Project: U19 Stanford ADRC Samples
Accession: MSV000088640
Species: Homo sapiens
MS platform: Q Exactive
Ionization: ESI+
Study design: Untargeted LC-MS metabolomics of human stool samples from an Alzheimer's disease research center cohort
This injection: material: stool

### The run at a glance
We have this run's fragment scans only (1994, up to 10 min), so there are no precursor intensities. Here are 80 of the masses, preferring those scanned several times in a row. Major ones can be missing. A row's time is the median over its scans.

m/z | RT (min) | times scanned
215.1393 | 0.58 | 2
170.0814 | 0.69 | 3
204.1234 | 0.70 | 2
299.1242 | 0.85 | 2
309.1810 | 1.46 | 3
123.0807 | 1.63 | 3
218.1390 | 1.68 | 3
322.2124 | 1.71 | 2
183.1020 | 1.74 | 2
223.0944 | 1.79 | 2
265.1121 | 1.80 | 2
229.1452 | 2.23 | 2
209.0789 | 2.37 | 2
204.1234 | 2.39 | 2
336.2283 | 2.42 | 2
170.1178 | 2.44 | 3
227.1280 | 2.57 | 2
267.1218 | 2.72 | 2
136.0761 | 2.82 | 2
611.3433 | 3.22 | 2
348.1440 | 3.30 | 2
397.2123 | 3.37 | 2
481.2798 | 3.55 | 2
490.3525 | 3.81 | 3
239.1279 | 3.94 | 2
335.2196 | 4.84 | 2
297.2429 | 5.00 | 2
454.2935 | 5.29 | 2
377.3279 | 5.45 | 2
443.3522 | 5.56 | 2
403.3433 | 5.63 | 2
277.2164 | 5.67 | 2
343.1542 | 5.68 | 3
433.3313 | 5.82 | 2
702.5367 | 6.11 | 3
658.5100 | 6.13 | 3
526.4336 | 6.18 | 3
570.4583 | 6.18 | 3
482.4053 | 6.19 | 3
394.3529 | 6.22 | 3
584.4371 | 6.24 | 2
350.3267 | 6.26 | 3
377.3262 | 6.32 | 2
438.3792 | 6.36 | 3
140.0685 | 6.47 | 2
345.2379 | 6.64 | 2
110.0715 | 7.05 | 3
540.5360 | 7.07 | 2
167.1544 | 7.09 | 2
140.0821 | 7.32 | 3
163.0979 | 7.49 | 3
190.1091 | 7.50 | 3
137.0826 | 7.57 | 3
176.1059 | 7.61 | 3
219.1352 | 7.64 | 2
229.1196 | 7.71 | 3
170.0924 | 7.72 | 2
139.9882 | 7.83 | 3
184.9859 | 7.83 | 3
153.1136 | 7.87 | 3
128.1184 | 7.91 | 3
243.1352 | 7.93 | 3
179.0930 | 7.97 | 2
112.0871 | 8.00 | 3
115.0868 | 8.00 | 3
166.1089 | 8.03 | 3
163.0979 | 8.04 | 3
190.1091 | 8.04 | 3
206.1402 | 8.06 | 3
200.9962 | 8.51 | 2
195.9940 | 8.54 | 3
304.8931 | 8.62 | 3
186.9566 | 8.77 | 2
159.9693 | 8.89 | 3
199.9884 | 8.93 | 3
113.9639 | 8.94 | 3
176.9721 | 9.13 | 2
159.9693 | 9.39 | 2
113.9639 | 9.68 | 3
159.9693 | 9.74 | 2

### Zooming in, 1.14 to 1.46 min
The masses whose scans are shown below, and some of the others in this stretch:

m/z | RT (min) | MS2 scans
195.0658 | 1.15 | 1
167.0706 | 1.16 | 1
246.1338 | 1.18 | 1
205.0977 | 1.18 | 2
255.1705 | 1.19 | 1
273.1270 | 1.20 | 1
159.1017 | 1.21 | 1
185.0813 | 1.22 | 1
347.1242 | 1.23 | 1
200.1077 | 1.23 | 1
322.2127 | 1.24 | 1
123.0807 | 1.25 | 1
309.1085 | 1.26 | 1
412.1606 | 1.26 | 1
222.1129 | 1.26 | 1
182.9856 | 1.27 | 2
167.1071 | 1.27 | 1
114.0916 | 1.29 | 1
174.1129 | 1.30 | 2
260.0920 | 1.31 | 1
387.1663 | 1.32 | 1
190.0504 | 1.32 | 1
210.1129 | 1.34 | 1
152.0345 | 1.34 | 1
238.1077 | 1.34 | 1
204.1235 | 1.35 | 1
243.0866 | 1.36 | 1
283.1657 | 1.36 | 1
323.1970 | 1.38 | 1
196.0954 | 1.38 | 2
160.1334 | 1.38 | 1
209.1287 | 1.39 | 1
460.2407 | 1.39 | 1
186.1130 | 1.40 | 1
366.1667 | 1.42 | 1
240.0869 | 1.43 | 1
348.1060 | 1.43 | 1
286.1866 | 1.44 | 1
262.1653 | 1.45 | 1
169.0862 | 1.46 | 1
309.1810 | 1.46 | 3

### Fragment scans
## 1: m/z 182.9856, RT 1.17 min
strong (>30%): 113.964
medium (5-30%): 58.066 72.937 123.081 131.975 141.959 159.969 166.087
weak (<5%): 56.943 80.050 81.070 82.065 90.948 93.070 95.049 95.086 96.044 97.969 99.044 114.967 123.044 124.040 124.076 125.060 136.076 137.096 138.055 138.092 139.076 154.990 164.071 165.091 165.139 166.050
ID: Likely inorganic or metal-containing ion. Confidence 0.80.

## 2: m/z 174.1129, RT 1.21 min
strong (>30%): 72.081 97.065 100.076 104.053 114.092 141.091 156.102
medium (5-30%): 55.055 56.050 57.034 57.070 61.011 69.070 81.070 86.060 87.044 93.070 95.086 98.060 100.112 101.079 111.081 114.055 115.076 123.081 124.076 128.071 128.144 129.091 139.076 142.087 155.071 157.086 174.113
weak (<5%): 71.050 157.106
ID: Ion formula C8H16NO3+; adduct and structure open. Confidence 0.94.
Peak formulas, by exact mass: 55.055 C4H7+; 56.050 C3H6N+; 57.034 C3H5O+; 57.070 C4H9+; 69.070 C5H9+; 71.050 C4H7O+; 72.081 C4H10N+; 81.070 C6H9+; 86.060 C4H8NO+; 87.044 C4H7O2+; 93.070 C7H9+; 95.086 C7H11+; 97.065 C6H9O+; 98.060 C5H8NO+; 100.076 C5H10NO+; 100.112 C6H14N+; 111.081 C7H11O+; 114.055 C5H8NO2+; 114.092 C6H12NO+; 115.076 C6H11O2+; 124.076 C7H10NO+; 128.071 C6H10NO2+; 129.091 C7H13O2+; 139.076 C8H11O2+; 142.087 C7H12NO2+; 156.102 C8H14NO2+; 157.086 C8H13O3+; 174.113 C8H16NO3+ (precursor)

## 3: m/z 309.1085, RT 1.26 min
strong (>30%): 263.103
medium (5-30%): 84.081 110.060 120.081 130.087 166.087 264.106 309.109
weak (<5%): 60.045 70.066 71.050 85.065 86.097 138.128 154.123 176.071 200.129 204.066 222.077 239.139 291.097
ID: Likely formula C14H16N2O6 ([M+H]+, ion C14H17N2O6+). Confidence 0.92. Likely class: Carboxylic acids and derivatives.
Peak formulas, by exact mass: 84.081 C5H10N+; 86.097 C5H12N+; 110.060 C6H8NO+; 120.081 C8H10N+; 130.087 C6H12NO2+; 166.087 C9H12NO2+; 176.071 C10H10NO2+; 263.103 C13H15N2O4+; 309.109 C14H17N2O6+ (precursor)

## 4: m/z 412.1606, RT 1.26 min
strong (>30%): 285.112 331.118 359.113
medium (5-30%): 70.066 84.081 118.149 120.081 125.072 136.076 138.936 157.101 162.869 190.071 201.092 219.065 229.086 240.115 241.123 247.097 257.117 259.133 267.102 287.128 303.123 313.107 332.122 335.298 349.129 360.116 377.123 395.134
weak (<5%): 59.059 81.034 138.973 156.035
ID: Ion formula C19H26NO9+; adduct and structure open. Confidence 1.00.
Peak formulas, by exact mass: 81.034 C5H5O+; 157.101 C12H13+; 190.071 C7H12NO5+; 201.092 C13H13O2+; 219.065 C12H11O4+; 229.086 C14H13O3+; 240.115 C16H16O2+•; 241.123 C16H17O2+; 247.097 C14H15O4+; 257.117 C16H17O3+; 259.133 C16H19O3+; 267.102 C17H15O3+; 285.112 C17H17O4+; 287.128 C17H19O4+; 303.123 C17H19O5+; 313.107 C18H17O5+; 331.118 C18H19O6+; 349.129 C18H21O7+; 359.113 C19H19O7+; 377.123 C19H21O8+; 395.134 C19H23O9+

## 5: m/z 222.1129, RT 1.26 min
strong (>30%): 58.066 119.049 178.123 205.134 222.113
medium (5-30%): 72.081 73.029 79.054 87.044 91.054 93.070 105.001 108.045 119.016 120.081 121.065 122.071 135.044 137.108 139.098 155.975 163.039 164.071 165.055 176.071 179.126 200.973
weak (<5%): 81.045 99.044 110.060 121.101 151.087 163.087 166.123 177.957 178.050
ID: Likely formula C12H15NO3 ([M+H]+, ion C12H16NO3+). Confidence 0.81.
Peak formulas, by exact mass: 58.066 C3H8N+; 72.081 C4H10N+; 73.029 C3H5O2+; 79.054 C6H7+; 87.044 C4H7O2+; 91.054 C7H7+; 93.070 C7H9+; 99.044 C5H7O2+; 108.045 C6H6NO+; 110.060 C6H8NO+; 119.049 C8H7O+; 120.081 C8H10N+; 121.065 C8H9O+; 121.101 C9H13+; 135.044 C8H7O2+; 163.039 C9H7O3+; 164.071 C9H10NO2+; 165.055 C9H9O3+; 166.123 C10H16NO+; 176.071 C10H10NO2+; 178.050 C9H8NO3+; 178.123 C11H16NO+; 222.113 C12H16NO3+ (precursor)

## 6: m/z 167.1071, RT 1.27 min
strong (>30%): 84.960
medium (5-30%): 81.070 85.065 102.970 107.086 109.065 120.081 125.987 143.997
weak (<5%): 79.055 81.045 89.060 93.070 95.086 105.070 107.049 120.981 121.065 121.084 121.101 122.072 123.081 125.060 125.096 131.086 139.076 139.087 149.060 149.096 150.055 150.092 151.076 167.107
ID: Small ions: 120.081 C8H10N+, 109.065 C7H9O+, 107.086 C8H11+, 85.065 C5H9O+, 81.070 C6H9+.

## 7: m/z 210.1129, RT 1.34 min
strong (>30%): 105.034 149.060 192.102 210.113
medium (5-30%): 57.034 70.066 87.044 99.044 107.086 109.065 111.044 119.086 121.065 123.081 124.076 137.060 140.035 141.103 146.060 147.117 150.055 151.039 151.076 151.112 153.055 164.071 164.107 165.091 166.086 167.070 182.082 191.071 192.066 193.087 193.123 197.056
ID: Likely formula C11H15NO3 ([M+H]+, ion C11H16NO3+). Confidence 0.73.
Peak formulas, by exact mass: 57.034 C3H5O+; 70.066 C4H8N+; 87.044 C4H7O2+; 99.044 C5H7O2+; 105.034 C7H5O+; 107.086 C8H11+; 109.065 C7H9O+; 111.044 C6H7O2+; 119.086 C9H11+; 121.065 C8H9O+; 123.081 C8H11O+; 124.076 C7H10NO+; 137.060 C8H9O2+; 140.035 C6H6NO3+; 146.060 C9H8NO+; 149.060 C9H9O2+; 150.055 C8H8NO2+; 151.039 C8H7O3+; 151.076 C9H11O2+; 151.112 C10H15O+; 153.055 C8H9O3+; 164.071 C9H10NO2+; 164.107 C10H14NO+; 165.091 C10H13O2+; 166.086 C9H12NO2+; 167.070 C9H11O3+; 182.082 C9H12NO3+; 192.102 C11H14NO2+; 193.087 C11H13O3+; 210.113 C11H16NO3+ (precursor)
Possible structures for C11H15NO3 [M+H]+ (probability): N,N-bis(2-hydroxyethyl)benzamide, O=C(c1ccccc1)N(CCO)CCO, p=0.17; not listed, p=0.83

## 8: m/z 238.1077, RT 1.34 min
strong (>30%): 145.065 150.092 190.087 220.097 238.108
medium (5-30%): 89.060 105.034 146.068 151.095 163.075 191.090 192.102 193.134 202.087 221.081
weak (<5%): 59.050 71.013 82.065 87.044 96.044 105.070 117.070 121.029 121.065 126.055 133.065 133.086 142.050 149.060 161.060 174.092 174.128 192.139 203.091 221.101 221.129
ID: Ion formula C12H16NO4+; adduct and structure open. Confidence 1.00.
Peak formulas, by exact mass: 89.060 C4H9O2+; 105.034 C7H5O+; 117.070 C9H9+; 121.029 C7H5O2+; 121.065 C8H9O+; 133.065 C9H9O+; 133.086 C6H13O3+; 145.065 C10H9O+; 149.060 C9H9O2+; 150.092 C9H12NO+; 163.075 C10H11O2+; 190.087 C11H12NO2+; 192.102 C11H14NO2+; 202.087 C12H12NO2+; 220.097 C12H14NO3+; 221.081 C12H13O4+; 238.108 C12H16NO4+ (precursor)

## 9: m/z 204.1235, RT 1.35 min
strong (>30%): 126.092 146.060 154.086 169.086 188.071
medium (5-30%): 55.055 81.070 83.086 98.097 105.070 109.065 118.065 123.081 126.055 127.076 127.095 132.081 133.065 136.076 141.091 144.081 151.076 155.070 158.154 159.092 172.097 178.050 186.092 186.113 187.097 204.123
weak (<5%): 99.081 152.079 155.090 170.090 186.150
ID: Ion formula C9H18NO4+; adduct and structure open. Confidence 0.93.
Peak formulas, by exact mass: 55.055 C4H7+; 81.070 C6H9+; 83.086 C6H11+; 98.097 C6H12N+; 99.081 C6H11O+; 105.070 C8H9+; 109.065 C7H9O+; 118.065 C8H8N+; 123.081 C8H11O+; 126.055 C6H8NO2+; 126.092 C7H12NO+; 127.076 C7H11O2+; 132.081 C9H10N+; 133.065 C9H9O+; 136.076 C8H10NO+; 141.091 C8H13O2+; 151.076 C9H11O2+; 154.086 C8H12NO2+; 155.070 C8H11O3+; 169.086 C9H13O3+; 172.097 C8H14NO3+; 186.113 C9H16NO3+; 187.097 C9H15O4+; 204.123 C9H18NO4+ (precursor)

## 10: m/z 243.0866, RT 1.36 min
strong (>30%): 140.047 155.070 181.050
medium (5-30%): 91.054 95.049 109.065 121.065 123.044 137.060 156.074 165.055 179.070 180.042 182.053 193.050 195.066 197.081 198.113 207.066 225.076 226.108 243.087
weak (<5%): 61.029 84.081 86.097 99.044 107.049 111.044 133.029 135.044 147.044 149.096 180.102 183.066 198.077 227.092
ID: Likely formula C11H14O6 ([M+H]+, ion C11H15O6+). Confidence 0.97. Likely class: Organooxygen compounds.
Peak formulas, by exact mass: 61.029 C2H5O2+; 91.054 C7H7+; 95.049 C6H7O+; 107.049 C7H7O+; 109.065 C7H9O+; 121.065 C8H9O+; 123.044 C7H7O2+; 133.029 C8H5O2+; 135.044 C8H7O2+; 137.060 C8H9O2+; 140.047 C7H8O3+•; 155.070 C8H11O3+; 165.055 C9H9O3+; 179.070 C10H11O3+; 181.050 C9H9O4+; 183.066 C9H11O4+; 193.050 C10H9O4+; 195.066 C10H11O4+; 197.081 C10H13O4+; 207.066 C11H11O4+; 225.076 C11H13O5+; 243.087 C11H15O6+ (precursor)
Possible structures for C11H14O6 [M+H]+ (probability): 2,3-dihydroxy-1-(4-hydroxy-3,5-dimethoxyphenyl)propan-1-one, COc1cc(C(=O)C(O)CO)cc(OC)c1O, p=0.48; methyl 2-hydroxy-2-(4-hydroxy-3,5-dimethoxyphenyl)acetate, COC(=O)C(O)c1cc(OC)c(O)c(OC)c1, p=0.04; not listed, p=0.48

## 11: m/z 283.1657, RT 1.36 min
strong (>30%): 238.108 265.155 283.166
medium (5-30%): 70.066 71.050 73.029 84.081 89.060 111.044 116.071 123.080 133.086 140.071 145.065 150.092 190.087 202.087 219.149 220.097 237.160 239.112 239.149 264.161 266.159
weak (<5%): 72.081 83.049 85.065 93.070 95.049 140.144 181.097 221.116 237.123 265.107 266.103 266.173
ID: Ion formula C14H23N2O4+; adduct and structure open. Confidence 0.97.
Peak formulas, by exact mass: 70.066 C4H8N+; 71.050 C4H7O+; 72.081 C4H10N+; 73.029 C3H5O2+; 84.081 C5H10N+; 95.049 C6H7O+; 111.044 C6H7O2+; 116.071 C5H10NO2+; 123.080 C8H11O+; 140.071 C7H10NO2+; 145.065 C10H9O+; 150.092 C9H12NO+; 190.087 C11H12NO2+; 202.087 C12H12NO2+; 219.149 C13H19N2O+; 220.097 C12H14NO3+; 237.123 C12H17N2O3+; 237.160 C13H21N2O2+; 238.108 C12H16NO4+; 265.155 C14H21N2O3+; 283.166 C14H23N2O4+ (precursor)

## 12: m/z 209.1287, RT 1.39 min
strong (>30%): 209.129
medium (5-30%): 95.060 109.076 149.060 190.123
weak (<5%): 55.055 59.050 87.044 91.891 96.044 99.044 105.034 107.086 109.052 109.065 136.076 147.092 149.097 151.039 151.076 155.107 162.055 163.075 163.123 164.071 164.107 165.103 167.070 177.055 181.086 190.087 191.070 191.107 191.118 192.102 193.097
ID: Ion formula C11H17N2O2+; adduct and structure open. Confidence 0.94.
Peak formulas, by exact mass: 55.055 C4H7+; 59.050 C3H7O+; 87.044 C4H7O2+; 95.060 C5H7N2+; 96.044 C5H6NO+; 99.044 C5H7O2+; 105.034 C7H5O+; 107.086 C8H11+; 109.065 C7H9O+; 109.076 C6H9N2+; 136.076 C8H10NO+; 147.092 C9H11N2+; 149.060 C9H9O2+; 149.097 C10H13O+; 151.076 C9H11O2+; 155.107 C9H15O2+; 163.075 C10H11O2+; 163.123 C10H15N2+; 164.071 C9H10NO2+; 164.107 C10H14NO+; 165.103 C9H13N2O+; 191.118 C11H15N2O+; 192.102 C11H14NO2+; 193.097 C10H13N2O2+; 209.129 C11H17N2O2+ (precursor)

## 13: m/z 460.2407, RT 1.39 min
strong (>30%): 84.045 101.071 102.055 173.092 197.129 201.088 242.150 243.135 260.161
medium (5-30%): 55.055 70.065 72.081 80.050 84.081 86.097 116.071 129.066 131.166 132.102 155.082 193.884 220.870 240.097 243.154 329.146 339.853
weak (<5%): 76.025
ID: Likely formula C19H33N5O8 ([M+H]+, ion C19H34N5O8+). Confidence 0.98.
Peak formulas, by exact mass: 55.055 C4H7+; 70.065 C4H8N+; 72.081 C4H10N+; 80.050 C5H6N+; 84.045 C4H6NO+; 84.081 C5H10N+; 86.097 C5H12N+; 101.071 C4H9N2O+; 102.055 C4H8NO2+; 116.071 C5H10NO2+; 129.066 C5H9N2O2+; 132.102 C6H14NO2+; 155.082 C7H11N2O2+; 173.092 C7H13N2O3+; 197.129 C10H17N2O2+; 201.088 C8H13N2O4+; 240.097 C10H14N3O4+; 242.150 C11H20N3O3+; 243.135 C11H19N2O4+; 260.161 C11H22N3O4+; 329.146 C13H21N4O6+

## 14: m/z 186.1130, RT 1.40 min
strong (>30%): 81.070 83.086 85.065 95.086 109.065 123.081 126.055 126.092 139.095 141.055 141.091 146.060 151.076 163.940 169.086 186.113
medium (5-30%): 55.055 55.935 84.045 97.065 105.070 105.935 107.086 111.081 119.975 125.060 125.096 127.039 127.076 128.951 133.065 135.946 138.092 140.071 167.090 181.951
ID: Ion formula C9H16NO3+; adduct and structure open. Confidence 0.91.
Peak formulas, by exact mass: 55.055 C4H7+; 81.070 C6H9+; 83.086 C6H11+; 84.045 C4H6NO+; 85.065 C5H9O+; 95.086 C7H11+; 97.065 C6H9O+; 105.070 C8H9+; 107.086 C8H11+; 109.065 C7H9O+; 111.081 C7H11O+; 123.081 C8H11O+; 125.060 C7H9O2+; 125.096 C8H13O+; 126.055 C6H8NO2+; 126.092 C7H12NO+; 127.039 C6H7O3+; 127.076 C7H11O2+; 133.065 C9H9O+; 138.092 C8H12NO+; 140.071 C7H10NO2+; 141.055 C7H9O3+; 141.091 C8H13O2+; 151.076 C9H11O2+; 169.086 C9H13O3+; 186.113 C9H16NO3+ (precursor)

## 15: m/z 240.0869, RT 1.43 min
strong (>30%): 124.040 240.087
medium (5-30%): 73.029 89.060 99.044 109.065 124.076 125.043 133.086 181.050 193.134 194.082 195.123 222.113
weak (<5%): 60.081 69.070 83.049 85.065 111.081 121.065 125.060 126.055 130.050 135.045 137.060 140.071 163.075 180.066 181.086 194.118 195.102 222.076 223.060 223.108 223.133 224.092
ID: Likely formula C11H13NO5 ([M+H]+, ion C11H14NO5+). Confidence 0.95.
Peak formulas, by exact mass: 73.029 C3H5O2+; 85.065 C5H9O+; 89.060 C4H9O2+; 99.044 C5H7O2+; 109.065 C7H9O+; 124.040 C6H6NO2+; 124.076 C7H10NO+; 137.060 C8H9O2+; 140.071 C7H10NO2+; 181.050 C9H9O4+; 181.086 C10H13O3+; 194.082 C10H12NO3+; 222.076 C11H12NO4+; 240.087 C11H14NO5+ (precursor)

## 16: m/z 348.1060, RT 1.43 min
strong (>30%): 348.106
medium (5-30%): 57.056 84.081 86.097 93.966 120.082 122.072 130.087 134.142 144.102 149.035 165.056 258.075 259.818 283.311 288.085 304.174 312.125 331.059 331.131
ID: Ion formula C15H19NNaO7+; adduct and structure open. Another ion of the same compound would help confirm this.

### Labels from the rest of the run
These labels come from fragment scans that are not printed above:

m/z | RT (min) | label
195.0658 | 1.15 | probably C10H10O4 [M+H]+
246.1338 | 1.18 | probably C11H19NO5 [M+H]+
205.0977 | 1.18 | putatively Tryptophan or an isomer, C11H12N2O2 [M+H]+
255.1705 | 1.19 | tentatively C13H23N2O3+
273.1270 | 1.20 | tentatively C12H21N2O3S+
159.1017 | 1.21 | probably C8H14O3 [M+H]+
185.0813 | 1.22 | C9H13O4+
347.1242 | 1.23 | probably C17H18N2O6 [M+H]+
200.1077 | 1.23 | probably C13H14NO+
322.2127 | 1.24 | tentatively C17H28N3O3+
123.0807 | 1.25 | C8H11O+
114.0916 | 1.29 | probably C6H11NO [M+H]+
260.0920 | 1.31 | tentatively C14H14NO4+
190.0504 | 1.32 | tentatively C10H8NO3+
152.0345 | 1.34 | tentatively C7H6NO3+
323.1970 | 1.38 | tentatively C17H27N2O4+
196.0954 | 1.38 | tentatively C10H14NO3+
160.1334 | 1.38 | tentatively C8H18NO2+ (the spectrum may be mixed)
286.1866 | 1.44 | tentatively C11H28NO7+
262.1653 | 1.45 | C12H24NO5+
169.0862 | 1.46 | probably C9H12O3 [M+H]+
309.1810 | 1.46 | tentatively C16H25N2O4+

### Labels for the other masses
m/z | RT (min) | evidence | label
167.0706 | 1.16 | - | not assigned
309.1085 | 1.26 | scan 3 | probably C14H16N2O6 [M+H]+
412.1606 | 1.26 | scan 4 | C19H26NO9+
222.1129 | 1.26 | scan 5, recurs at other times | probably C12H15NO3 [M+H]+ (perhaps background, or a peak's tail)
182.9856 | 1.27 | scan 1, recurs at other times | probably an inorganic or metal-containing ion (perhaps background, or a peak's tail)
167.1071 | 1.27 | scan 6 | not assigned
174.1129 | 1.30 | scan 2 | C8H16NO3+
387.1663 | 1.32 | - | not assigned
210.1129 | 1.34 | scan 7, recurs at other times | probably C11H15NO3 [M+H]+ (perhaps background, or a peak's tail)
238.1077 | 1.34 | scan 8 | C12H16NO4+
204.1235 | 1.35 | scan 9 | C9H18NO4+
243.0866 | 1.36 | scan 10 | probably C11H14O6 [M+H]+
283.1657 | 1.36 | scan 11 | C14H23N2O4+
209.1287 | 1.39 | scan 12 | C11H17N2O2+
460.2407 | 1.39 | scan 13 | probably C19H33N5O8 [M+H]+
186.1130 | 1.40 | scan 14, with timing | probably [M+NH4]+ of the molecule that gives 169.0862 (C9H12O3)
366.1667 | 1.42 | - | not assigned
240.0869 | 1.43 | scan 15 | probably C11H13NO5 [M+H]+
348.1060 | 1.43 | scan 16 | probably C15H19NNaO7+

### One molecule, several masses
- At 1.46 min, 2 masses probably come from one molecule, C9H12O3: 169.0862 [M+H]+ and 186.1130 [M+NH4]+.